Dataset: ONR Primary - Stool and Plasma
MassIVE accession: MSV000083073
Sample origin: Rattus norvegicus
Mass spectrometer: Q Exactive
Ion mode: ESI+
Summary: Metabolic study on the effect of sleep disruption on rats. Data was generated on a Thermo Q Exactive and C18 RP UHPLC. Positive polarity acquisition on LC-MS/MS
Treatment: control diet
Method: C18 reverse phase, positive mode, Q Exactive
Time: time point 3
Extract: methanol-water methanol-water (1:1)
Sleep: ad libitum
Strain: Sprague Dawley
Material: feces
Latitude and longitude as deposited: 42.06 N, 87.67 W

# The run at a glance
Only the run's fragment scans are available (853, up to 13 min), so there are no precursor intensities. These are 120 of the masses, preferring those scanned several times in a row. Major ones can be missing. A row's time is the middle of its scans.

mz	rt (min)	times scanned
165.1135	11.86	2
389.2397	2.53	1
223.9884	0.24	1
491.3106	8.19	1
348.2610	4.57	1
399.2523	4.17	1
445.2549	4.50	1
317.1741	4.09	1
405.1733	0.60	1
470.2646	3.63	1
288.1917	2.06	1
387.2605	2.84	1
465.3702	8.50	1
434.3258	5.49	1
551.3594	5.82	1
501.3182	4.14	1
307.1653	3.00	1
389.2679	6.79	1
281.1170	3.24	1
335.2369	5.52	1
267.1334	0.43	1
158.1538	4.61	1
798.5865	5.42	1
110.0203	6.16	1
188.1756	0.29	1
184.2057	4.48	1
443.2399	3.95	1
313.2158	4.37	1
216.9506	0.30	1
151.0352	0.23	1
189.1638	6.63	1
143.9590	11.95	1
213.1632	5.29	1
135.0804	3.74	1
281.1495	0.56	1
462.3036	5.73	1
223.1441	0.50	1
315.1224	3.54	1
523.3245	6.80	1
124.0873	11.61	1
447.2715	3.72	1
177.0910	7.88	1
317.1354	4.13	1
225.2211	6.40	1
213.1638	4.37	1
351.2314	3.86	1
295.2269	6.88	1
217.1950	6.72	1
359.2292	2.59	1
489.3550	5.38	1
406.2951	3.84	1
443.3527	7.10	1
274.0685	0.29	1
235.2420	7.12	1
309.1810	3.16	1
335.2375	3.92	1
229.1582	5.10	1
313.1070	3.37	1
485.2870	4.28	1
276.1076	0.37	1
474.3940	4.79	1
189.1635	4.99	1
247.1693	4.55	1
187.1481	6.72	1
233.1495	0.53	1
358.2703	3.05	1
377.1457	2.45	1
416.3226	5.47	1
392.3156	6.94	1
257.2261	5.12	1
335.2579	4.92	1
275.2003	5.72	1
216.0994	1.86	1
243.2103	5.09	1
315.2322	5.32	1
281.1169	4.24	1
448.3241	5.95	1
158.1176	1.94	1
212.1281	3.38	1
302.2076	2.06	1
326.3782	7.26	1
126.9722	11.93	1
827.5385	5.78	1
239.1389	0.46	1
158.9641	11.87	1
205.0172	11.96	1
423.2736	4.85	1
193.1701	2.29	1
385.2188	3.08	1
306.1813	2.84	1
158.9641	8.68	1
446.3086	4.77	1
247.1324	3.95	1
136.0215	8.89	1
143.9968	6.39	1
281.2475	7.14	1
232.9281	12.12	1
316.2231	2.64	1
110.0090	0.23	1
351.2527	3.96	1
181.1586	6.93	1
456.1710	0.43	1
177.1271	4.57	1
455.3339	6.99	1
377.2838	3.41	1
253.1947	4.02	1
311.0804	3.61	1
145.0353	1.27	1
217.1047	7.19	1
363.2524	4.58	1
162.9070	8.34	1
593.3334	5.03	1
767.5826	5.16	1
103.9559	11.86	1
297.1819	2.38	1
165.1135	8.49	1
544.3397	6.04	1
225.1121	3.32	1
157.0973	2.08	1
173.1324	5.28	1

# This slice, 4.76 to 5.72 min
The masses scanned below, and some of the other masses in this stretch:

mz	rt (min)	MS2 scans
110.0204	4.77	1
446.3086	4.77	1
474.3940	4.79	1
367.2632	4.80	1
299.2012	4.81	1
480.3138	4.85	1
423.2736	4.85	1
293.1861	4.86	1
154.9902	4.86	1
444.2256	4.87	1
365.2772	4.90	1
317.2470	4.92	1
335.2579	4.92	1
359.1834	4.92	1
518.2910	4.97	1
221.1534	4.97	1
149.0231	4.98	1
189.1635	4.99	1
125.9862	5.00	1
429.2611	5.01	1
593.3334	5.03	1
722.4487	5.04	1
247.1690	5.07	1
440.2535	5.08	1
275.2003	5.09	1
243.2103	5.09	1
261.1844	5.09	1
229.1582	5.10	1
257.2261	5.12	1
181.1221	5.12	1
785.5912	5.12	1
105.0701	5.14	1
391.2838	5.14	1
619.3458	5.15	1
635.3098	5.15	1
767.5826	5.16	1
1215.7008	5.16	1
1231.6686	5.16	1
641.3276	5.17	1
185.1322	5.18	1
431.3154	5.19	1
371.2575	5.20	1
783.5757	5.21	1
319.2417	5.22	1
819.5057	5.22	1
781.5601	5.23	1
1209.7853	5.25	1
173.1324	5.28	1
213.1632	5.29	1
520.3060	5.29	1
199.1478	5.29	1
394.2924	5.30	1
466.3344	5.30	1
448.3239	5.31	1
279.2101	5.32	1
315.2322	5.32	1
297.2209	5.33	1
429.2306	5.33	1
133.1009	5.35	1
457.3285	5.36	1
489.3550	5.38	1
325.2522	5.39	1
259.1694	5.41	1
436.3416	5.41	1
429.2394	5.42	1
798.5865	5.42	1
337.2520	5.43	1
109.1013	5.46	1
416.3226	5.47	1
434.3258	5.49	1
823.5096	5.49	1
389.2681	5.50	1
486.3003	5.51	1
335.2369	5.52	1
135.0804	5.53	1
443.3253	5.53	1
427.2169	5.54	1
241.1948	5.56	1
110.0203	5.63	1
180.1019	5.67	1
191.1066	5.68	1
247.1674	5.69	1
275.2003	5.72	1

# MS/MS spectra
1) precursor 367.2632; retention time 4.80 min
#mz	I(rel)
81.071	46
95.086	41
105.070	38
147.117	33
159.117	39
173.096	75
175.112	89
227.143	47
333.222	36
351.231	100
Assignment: Tentative composition C25H35O2+.
Assigned peaks:
- 81.071 = C6H9+
- 95.086 = C7H11+
- 105.070 = C8H9+
- 147.117 = C11H15+
- 159.117 = C12H15+
- 173.096 = C12H13O+
- 175.112 = C12H15O+
- 227.143 = C16H19O+
- 333.222 = C24H29O+
- 351.231 = C24H31O2+ (loss of CH4)
Possible structures for C25H38O4 [M+H-2H2O]+ (probability):
- Methyl 3,6-dioxo-5beta-cholan-24-oate, COC(=O)CCC(C)C1CCC2C3CC(=O)C4CC(=O)CCC4(C)C3CCC12C: 10%
- not listed: 90%

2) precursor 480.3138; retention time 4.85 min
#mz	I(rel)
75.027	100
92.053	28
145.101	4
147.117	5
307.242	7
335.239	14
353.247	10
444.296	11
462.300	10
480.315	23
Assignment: Tentatively CSCCNC(=O)CCC(C)C1CCC2C3C(=O)CC4CC(O)CCC4(C)C3CC(O)C12C or a related isomer (C27H45NO4S, [M+H]+).
Assigned peaks:
- 75.027 = C3H7S+
- 92.053 = C3H10NS+
- 145.101 = C11H13+
- 147.117 = C11H15+
- 353.247 = C24H33O2+
- 444.296 = C27H42NO2S+ (loss of 2 H2O)
- 480.315 = precursor
Possible structures for C27H45NO4S [M+H]+ (probability):
- CSCCNC(=O)CCC(C)C1CCC2C3C(=O)CC4CC(O)CCC4(C)C3CC(O)C12C: 32%
- not listed: 68%

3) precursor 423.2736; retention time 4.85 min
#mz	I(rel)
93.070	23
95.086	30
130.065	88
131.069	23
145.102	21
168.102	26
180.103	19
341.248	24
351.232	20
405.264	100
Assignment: Likely formula C24H38O6 ([M+H]+, ion C24H39O6+). A better scan would help confirm this.
Assigned peaks:
- 93.070 = C7H9+
- 95.086 = C7H11+
- 145.102 = C11H13+
- 341.248 = C23H33O2+
- 351.232 = C24H31O2+
- 405.264 = C24H37O5+ (loss of H2O)

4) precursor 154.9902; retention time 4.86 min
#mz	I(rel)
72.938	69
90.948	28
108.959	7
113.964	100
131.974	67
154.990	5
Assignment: Reads as inorganic or metal-containing ion.

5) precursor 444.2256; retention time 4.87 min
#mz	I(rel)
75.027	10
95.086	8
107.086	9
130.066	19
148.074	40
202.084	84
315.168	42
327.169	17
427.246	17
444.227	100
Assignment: Tentative composition C25H31N3NaO3+. A better scan would help confirm this.
Assigned peaks:
- 95.086 = C7H11+
- 107.086 = C8H11+
- 130.066 = C9H8N+
- 148.074 = C7H11NNaO+
- 202.084 = C10H13NNaO2+
- 315.168 = C16H24N2NaO3+
- 327.169 = C17H24N2NaO3+
- 444.227 = precursor

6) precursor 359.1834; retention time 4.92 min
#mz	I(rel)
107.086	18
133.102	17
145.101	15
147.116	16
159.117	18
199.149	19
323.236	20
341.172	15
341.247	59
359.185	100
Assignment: Likely formula C19H28O5 ([M+Na]+, ion C19H28NaO5+).
Assigned peaks:
- 107.086 = C8H11+
- 133.102 = C10H13+
- 145.101 = C11H13+
- 147.116 = C11H15+
- 159.117 = C12H15+
- 199.149 = C15H19+
- 341.172 = C19H26NaO4+ (loss of H2O)
- 359.185 = precursor

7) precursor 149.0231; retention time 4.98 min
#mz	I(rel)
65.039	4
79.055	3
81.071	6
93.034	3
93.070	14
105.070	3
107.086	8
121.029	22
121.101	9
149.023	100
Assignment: Composition C8H5O3+; not identified further.

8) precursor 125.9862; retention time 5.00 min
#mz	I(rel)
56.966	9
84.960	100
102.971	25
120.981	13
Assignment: Reads as calcium adduct ion (CaC3H4NO2+).

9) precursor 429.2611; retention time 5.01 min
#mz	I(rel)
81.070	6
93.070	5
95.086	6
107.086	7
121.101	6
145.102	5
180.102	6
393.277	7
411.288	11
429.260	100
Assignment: Likely formula C24H38O5 ([M+Na]+, ion C24H38NaO5+). A better scan would help confirm this.
Assigned peaks:
- 81.070 = C6H9+
- 93.070 = C7H9+
- 95.086 = C7H11+
- 107.086 = C8H11+
- 121.101 = C9H13+
- 145.102 = C11H13+
- 429.260 = precursor
Possible structures for C24H38O5 [M+Na]+ (probability):
- 3alpha,9alpha-Dihydroxy-11-oxo-5beta-cholan-24-oic Acid, CC(CCC(=O)O)C1CCC2C3CCC4CC(O)CCC4(C)C3(O)C(=O)CC12C: 9%
- 3alpha,6beta,7beta-Trihydroxy-5beta-chol-22-en-24-oic Acid, CC(C=CC(=O)O)C1CCC2C3C(O)C(O)C4CC(O)CCC4(C)C3CCC12C: 9%
- not listed: 82%

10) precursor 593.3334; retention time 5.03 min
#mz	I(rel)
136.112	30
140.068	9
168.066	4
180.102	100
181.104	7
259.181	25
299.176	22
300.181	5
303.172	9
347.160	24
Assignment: Tentatively Urobilinogen, CCC1=C(C)C(Cc2[nH]c(Cc3[nH]c(CC4NC(=O)C(C)=C4CC)c(C)c3CCC(=O)O)c(CCC(=O)O)c2C)NC1=O (C33H44N4O6, [M+H]+). Class: Tetrapyrroles and derivatives.
Assigned peaks:
- 136.112 = C9H14N+
- 168.066 = C8H10NO3+
- 180.102 = C10H14NO2+
- 259.181 = C16H23N2O+
- 299.176 = C18H23N2O2+
- 303.172 = C17H23N2O3+
- 347.160 = C18H23N2O5+
Possible structures for C33H44N4O6 [M+H]+ (probability):
- Urobilinogen, CCC1=C(C)C(Cc2[nH]c(Cc3[nH]c(CC4NC(=O)C(C)=C4CC)c(C)c3CCC(=O)O)c(CCC(=O)O)c2C)NC1=O: 61%
- CCC1=C(C)C(Cc2[nH]c(Cc3[nH]c(CC4NC(=O)C(CC)=C4C)c(C)c3CCC(=O)O)c(CCC(=O)O)c2C)NC1=O: 8%
- not listed: 31%

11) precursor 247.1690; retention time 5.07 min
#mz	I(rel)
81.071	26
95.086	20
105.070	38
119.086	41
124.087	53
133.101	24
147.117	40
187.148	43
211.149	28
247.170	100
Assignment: Composition C16H23O2+; not identified further.
Assigned peaks:
- 81.071 = C6H9+
- 95.086 = C7H11+
- 105.070 = C8H9+
- 119.086 = C9H11+
- 133.101 = C10H13+
- 147.117 = C11H15+
- 187.148 = C14H19+ (loss of C2H4O2)
- 211.149 = C16H19+ (loss of 2 H2O)
- 247.170 = precursor

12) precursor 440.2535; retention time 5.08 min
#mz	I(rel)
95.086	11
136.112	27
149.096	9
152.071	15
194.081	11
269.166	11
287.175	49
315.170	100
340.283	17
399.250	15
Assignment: Tentative composition C25H34N3O4+. The call may need more than this one scan.
Assigned peaks:
- 95.086 = C7H11+
- 136.112 = C9H14N+
- 149.096 = C10H13O+
- 152.071 = C8H10NO2+
- 194.081 = C10H12NO3+
- 269.166 = C17H21N2O+
- 287.175 = C17H23N2O2+
- 315.170 = C18H23N2O3+

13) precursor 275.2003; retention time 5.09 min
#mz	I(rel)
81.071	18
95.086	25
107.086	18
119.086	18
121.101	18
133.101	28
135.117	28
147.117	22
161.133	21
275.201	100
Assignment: Fragments with one fitting formula: 161.133 C12H17+, 147.117 C11H15+, 135.117 C10H15+, 133.101 C10H13+, 121.101 C9H13+, 119.086 C9H11+, 107.086 C8H11+, 95.086 C7H11+, 81.071 C6H9+. No confident formula. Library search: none.

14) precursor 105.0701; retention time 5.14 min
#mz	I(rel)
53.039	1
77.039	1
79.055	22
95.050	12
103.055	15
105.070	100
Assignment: Composition C8H9+; not identified further.

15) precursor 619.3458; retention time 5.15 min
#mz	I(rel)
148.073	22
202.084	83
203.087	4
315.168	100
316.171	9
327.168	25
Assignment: Likely Stercobilinogen, CCC1C(=O)NC(Cc2[nH]c(Cc3[nH]c(CC4NC(=O)C(C)C4CC)c(C)c3CCC(=O)O)c(CCC(=O)O)c2C)C1C (C33H48N4O6, [M+Na]+).
Assigned peaks:
- 148.073 = C7H11NNaO+
- 202.084 = C10H13NNaO2+
Possible structures for C33H48N4O6 [M+Na]+ (probability):
- Stercobilinogen, CCC1C(=O)NC(Cc2[nH]c(Cc3[nH]c(CC4NC(=O)C(C)C4CC)c(C)c3CCC(=O)O)c(CCC(=O)O)c2C)C1C: 77%
- not listed: 23%

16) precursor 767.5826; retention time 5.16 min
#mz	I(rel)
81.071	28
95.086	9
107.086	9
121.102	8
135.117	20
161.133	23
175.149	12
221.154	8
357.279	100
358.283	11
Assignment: Tentatively CC(CCC(=O)OC1CCC2(C)C(CCC3C2CC(O)C2(C)C(C(C)CCC(=O)O)CCC32)C1)C1CCC2C3CCC4CC(O)CCC4(C)C3CC(O)C12C or a related isomer (C48H78O7, [M+H]+). Class: Steroids and steroid derivatives.
Assigned peaks:
- 81.071 = C6H9+
- 95.086 = C7H11+
- 107.086 = C8H11+
- 121.102 = C9H13+
- 135.117 = C10H15+
- 161.133 = C12H17+
- 175.149 = C13H19+
- 221.154 = C14H21O2+
- 357.279 = C24H37O2+

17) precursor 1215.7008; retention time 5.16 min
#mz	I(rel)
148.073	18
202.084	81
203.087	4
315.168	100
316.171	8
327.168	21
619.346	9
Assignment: Appears at about the same time as scan 15, and together they fit one molecule, C33H48N4O6, as [M+Na]+ there and [2M+Na]+ here. The ion is then C66H96N8NaO12+.
Assigned peaks:
- 148.073 = C7H11NNaO+

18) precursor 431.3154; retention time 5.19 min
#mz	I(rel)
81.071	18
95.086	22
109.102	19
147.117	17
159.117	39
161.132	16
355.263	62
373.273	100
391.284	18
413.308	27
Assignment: Tentatively CC(CCC(=O)OCCCO)C1CCC2C3C(O)C(O)C4CC(O)CCC4(C)C3CCC12C or a related isomer (C27H46O6, [M+H-2H2O]+). Class: Steroids and steroid derivatives.
Assigned peaks:
- 81.071 = C6H9+
- 95.086 = C7H11+
- 109.102 = C8H13+
- 147.117 = C11H15+
- 159.117 = C12H15+
- 161.132 = C12H17+
- 355.263 = C24H35O2+ (loss of C3H8O2)
- 373.273 = C24H37O3+ (loss of C3H6O)
- 391.284 = C24H39O4+ (loss of C3H4)
Possible structures for C27H46O6 [M+H-2H2O]+ (probability):
- CC(CCC(=O)OCCCO)C1CCC2C3C(O)C(O)C4CC(O)CCC4(C)C3CCC12C: 13%
- not listed: 87%

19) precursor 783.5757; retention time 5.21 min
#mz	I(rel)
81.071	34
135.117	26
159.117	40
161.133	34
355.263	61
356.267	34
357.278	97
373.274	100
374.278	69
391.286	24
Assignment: Tentative composition C48H79O8+. The call may need more than this one scan.
Assigned peaks:
- 81.071 = C6H9+
- 135.117 = C10H15+
- 159.117 = C12H15+
- 161.133 = C12H17+
- 355.263 = C24H35O2+
- 357.278 = C24H37O2+
- 373.274 = C24H37O3+
- 391.286 = C24H39O4+

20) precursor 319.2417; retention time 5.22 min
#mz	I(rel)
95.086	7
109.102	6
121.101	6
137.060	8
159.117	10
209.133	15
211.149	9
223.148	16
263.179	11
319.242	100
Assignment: Tentative composition C24H31+.
Assigned peaks:
- 95.086 = C7H11+
- 109.102 = C8H13+
- 121.101 = C9H13+
- 159.117 = C12H15+
- 209.133 = C16H17+
- 211.149 = C16H19+
- 223.148 = C17H19+ (loss of C7H12)
- 263.179 = C20H23+ (loss of C4H8)
- 319.242 = precursor

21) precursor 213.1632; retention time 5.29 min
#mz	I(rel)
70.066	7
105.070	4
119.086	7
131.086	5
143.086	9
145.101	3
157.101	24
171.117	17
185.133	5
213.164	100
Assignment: Losses from the precursor: C2H4 to 185.133, C3H6 to 171.117, C4H8 to 157.101, C5H8 to 145.101. Fragments with one fitting formula: 171.117 C13H15+, 157.101 C12H13+, 145.101 C11H13+, 143.086 C11H11+, 131.086 C10H11+, 119.086 C9H11+, 105.070 C8H9+. No confident formula. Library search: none.

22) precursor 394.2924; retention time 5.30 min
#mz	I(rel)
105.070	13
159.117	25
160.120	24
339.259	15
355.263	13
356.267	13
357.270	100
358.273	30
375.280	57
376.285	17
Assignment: Fragments with one fitting formula: 159.117 C12H15+, 105.070 C8H9+. No confident formula. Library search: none.

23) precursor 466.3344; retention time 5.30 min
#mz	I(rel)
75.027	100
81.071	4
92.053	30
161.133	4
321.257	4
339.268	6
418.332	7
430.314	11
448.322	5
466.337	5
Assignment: Tentatively CSCCNC(=O)CCC(C)C1CCC2C3CCC4CC(O)CCC4(C)C3CC(O)C12C or a related isomer (C27H47NO3S, [M+H]+).
Assigned peaks:
- 75.027 = C3H7S+
- 81.071 = C6H9+
- 92.053 = C3H10NS+
- 161.133 = C12H17+
- 321.257 = C24H33+
- 339.268 = C24H35O+
- 418.332 = C26H44NO3+ (loss of CH4S)
- 430.314 = C27H44NOS+ (loss of 2 H2O)
- 466.337 = precursor
Possible structures for C27H47NO3S [M+H]+ (probability):
- CSCCNC(=O)CCC(C)C1CCC2C3CCC4CC(O)CCC4(C)C3CC(O)C12C: 31%
- CSCCNC(=O)CCC(C)C1CCC2C3C(O)CC4CC(O)CCC4(C)C3CCC12C: 19%
- not listed: 50%

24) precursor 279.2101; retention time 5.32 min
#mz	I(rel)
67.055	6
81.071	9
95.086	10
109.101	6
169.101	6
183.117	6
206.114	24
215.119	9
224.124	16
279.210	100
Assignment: Tentative composition C21H27+. Possibly formed in the source.
Assigned peaks:
- 67.055 = C5H7+
- 81.071 = C6H9+
- 95.086 = C7H11+
- 109.101 = C8H13+
- 169.101 = C13H13+
- 183.117 = C14H15+ (loss of C7H12)
- 279.210 = precursor

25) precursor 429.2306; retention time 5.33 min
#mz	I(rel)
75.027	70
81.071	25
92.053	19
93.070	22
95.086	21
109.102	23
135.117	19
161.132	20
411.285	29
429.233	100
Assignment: Fragments with one fitting formula: 161.132 C12H17+, 135.117 C10H15+, 109.102 C8H13+, 95.086 C7H11+, 93.070 C7H9+, 81.071 C6H9+. No confident formula. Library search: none.

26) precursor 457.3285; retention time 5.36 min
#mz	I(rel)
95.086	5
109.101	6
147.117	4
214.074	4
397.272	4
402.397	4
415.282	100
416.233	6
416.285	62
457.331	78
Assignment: Tentative composition C27H46NaO4+.
Assigned peaks:
- 95.086 = C7H11+
- 109.101 = C8H13+
- 147.117 = C11H15+
- 397.272 = C24H38NaO3+ (loss of C3H8O)
- 415.282 = C24H40NaO4+ (loss of C3H6)
- 457.331 = precursor
Possible structures for C27H46O4 [M+Na]+ (probability):
- CC(C)OC1CC2CC(O)CCC2(C)C2CCC3(C)C(C(C)CCC(=O)O)CCC3C12: 4%
- CC(C)OC(=O)CCC(C)C1CCC2C3C(O)CC4CC(O)CCC4(C)C3CCC12C: 3%
- CC(C)OC(=O)CCC(C)C1CCC2C3CCC4CC(O)CCC4(C)C3CC(O)C12C (in silico): 3%
- not listed: 90%

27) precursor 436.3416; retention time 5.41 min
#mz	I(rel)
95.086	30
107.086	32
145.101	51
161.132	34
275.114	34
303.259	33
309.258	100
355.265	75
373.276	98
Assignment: Likely formula C26H42O4 ([M+NH4]+, ion C26H46NO4+).
Assigned peaks:
- 95.086 = C7H11+
- 107.086 = C8H11+
- 145.101 = C11H13+
- 161.132 = C12H17+
- 309.258 = C23H33+
- 355.265 = C24H35O2+
- 373.276 = C24H37O3+
Possible structures for C26H42O4 [M+NH4]+ (probability):
- CCOC(=O)CCC(C)C1CCC2C3CCC4CC(O)CCC4(C)C3CC(=O)C12C (in silico): 13%
- COC(=O)CCC(C)C1CCC2C3CCC4CC(OC)CCC4(C)C3CC(=O)C12C: 6%
- not listed: 81%

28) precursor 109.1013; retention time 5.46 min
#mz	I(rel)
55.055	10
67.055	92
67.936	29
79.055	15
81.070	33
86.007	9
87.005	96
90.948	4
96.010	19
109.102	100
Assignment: Composition C8H13+; not identified further.

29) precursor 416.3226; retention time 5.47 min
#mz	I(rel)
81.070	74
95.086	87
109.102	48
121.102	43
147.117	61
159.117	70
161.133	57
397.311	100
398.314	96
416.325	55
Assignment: Tentative composition C27H43O3+. What was isolated is the M+1 isotope of that ion.

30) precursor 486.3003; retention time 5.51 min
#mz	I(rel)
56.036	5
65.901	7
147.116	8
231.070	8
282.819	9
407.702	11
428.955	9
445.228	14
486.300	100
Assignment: Composition C27H45NNaO3S+; not identified further. Another ion of the same compound would help confirm this.

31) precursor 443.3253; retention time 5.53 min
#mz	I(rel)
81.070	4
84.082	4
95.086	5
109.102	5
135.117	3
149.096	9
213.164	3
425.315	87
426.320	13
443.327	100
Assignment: Losses from the precursor: H2O to 425.315. Fragments with one fitting formula: 149.096 C10H13O+, 109.102 C8H13+, 95.086 C7H11+. No confident formula. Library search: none.

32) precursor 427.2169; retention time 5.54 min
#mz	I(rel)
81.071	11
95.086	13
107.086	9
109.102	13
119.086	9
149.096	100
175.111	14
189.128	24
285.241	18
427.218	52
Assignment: Tentative formulas, best first: C18H35O11+, score 0.60. Top candidate: [M+H]+ of C18H34O11. If C18H35O11+: fragments: 189.128 C13H17O+, 175.111 C12H15O+, 149.096 C10H13O+, 119.086 C9H11+, 109.102 C8H13+, 107.086 C8H11+, 95.086 C7H11+, 81.071 C6H9+. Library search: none.

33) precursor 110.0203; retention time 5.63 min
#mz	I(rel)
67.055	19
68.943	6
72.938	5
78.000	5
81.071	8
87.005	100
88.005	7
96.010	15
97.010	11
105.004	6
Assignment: Reads as inorganic or metal-containing ion. A better scan would help confirm this.

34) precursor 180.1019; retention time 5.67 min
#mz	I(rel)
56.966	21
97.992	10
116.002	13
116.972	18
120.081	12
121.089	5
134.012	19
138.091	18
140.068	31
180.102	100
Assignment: Composition C10H14NO2+; not identified further.

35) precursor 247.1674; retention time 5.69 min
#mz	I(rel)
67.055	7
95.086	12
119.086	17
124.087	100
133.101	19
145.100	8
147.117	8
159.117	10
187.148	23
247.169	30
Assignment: Tentative composition C16H23O2+.

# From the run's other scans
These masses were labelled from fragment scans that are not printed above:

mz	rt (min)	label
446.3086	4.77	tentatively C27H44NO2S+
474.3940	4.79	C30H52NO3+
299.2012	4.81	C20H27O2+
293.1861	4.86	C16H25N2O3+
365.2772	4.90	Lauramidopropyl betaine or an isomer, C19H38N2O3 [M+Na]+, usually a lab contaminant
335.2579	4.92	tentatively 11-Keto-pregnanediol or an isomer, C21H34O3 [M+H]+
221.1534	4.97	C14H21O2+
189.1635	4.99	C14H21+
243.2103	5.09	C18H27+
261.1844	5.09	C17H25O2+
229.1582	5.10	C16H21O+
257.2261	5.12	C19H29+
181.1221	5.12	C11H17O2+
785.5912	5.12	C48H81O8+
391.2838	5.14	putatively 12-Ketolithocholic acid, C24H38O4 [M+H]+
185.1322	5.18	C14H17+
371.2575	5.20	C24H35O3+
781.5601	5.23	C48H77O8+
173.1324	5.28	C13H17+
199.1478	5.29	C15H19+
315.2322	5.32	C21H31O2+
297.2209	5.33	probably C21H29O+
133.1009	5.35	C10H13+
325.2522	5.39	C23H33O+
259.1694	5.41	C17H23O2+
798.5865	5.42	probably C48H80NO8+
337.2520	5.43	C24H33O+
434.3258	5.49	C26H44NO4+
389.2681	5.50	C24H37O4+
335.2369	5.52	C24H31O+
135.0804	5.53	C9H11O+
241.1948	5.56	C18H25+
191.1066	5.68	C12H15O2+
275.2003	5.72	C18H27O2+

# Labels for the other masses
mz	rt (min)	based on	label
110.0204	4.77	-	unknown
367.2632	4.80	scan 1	tentatively C25H35O2+
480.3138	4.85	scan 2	tentatively CSCCNC(=O)CCC(C)C1CCC2C3C(=O)CC4CC(O)CCC4(C)C3CC(O)C12C or an isomer, C27H45NO4S [M+H]+
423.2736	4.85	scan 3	probably C24H38O6 [M+H]+
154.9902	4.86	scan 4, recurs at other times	probably an inorganic or metal-containing ion (perhaps background, or a peak's tail)
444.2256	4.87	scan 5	tentatively C25H31N3NaO3+
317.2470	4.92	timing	probably [M+H-H2O]+ of the molecule that gives 335.2579 (tentatively 11-Keto-pregnanediol or an isomer)
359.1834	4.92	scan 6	probably C19H28O5 [M+Na]+
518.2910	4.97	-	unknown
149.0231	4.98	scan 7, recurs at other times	probably C8H5O3+ (perhaps background, or a peak's tail)
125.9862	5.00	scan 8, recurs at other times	probably a calcium adduct ion (perhaps background, or a peak's tail)
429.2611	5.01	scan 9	probably C24H38O5 [M+Na]+
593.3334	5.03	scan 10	tentatively Urobilinogen, C33H44N4O6 [M+H]+
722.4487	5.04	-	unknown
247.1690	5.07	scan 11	C16H23O2+
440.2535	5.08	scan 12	tentatively C25H34N3O4+
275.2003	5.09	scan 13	unknown
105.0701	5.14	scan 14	probably C8H9+
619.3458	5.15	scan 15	likely Stercobilinogen, C33H48N4O6 [M+Na]+
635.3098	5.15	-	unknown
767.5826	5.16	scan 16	tentatively CC(CCC(=O)OC1CCC2(C)C(CCC3C2CC(O)C2(C)C(C(C)CCC(=O)O)CCC32)C1)C1CCC2C3CCC4CC(O)CCC4(C)C3CC(O)C12C or an isomer, C48H78O7 [M+H]+
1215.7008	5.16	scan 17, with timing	probably [2M+Na]+ of the molecule that gives 619.3458 (likely Stercobilinogen)
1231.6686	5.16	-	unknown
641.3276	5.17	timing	probably [M+2Na-H]+ of the molecule that gives 619.3458 (likely Stercobilinogen)
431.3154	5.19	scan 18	tentatively CC(CCC(=O)OCCCO)C1CCC2C3C(O)C(O)C4CC(O)CCC4(C)C3CCC12C or an isomer, C27H46O6 [M+H-2H2O]+
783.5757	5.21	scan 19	tentatively C48H79O8+
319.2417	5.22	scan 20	tentatively C24H31+
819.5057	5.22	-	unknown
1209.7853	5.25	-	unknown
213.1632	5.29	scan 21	unknown
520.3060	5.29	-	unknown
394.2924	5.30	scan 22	unknown
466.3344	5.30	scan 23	tentatively CSCCNC(=O)CCC(C)C1CCC2C3CCC4CC(O)CCC4(C)C3CC(O)C12C or an isomer, C27H47NO3S [M+H]+
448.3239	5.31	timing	probably [M+H-H2O]+ of the molecule that gives 466.3344 (C27H47NO3S)
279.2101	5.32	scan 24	tentatively C21H27+
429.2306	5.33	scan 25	unknown
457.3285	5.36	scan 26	tentatively C27H46NaO4+
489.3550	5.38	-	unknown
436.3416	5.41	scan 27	probably C26H42O4 [M+NH4]+
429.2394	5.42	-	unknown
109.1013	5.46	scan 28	probably C8H13+
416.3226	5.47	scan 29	perhaps an isotope peak of C27H43O3+
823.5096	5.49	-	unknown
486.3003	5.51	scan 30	probably C27H45NNaO3S+
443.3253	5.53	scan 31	unknown
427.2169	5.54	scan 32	unknown
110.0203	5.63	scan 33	probably an inorganic or metal-containing ion
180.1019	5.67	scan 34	probably C10H14NO2+
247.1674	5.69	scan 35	tentatively C16H23O2+

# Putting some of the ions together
- At 4.92 min, 2 masses probably come from one molecule, tentatively 11-Keto-pregnanediol or an isomer (C21H34O3): 335.2579 [M+H]+ and 317.2470 [M+H-H2O]+.
- At 5.15 min, 3 masses probably come from one molecule, likely Stercobilinogen (C33H48N4O6): 619.3458 [M+Na]+, 641.3276 [M+2Na-H]+ and 1215.7008 [2M+Na]+.
- At 5.30 min, 2 masses probably come from one molecule, tentatively CSCCNC(=O)CCC(C)C1CCC2C3CCC4CC(O)CCC4(C)C3CC(O)C12C or an isomer (C27H47NO3S): 466.3344 [M+H]+ and 448.3239 [M+H-H2O]+.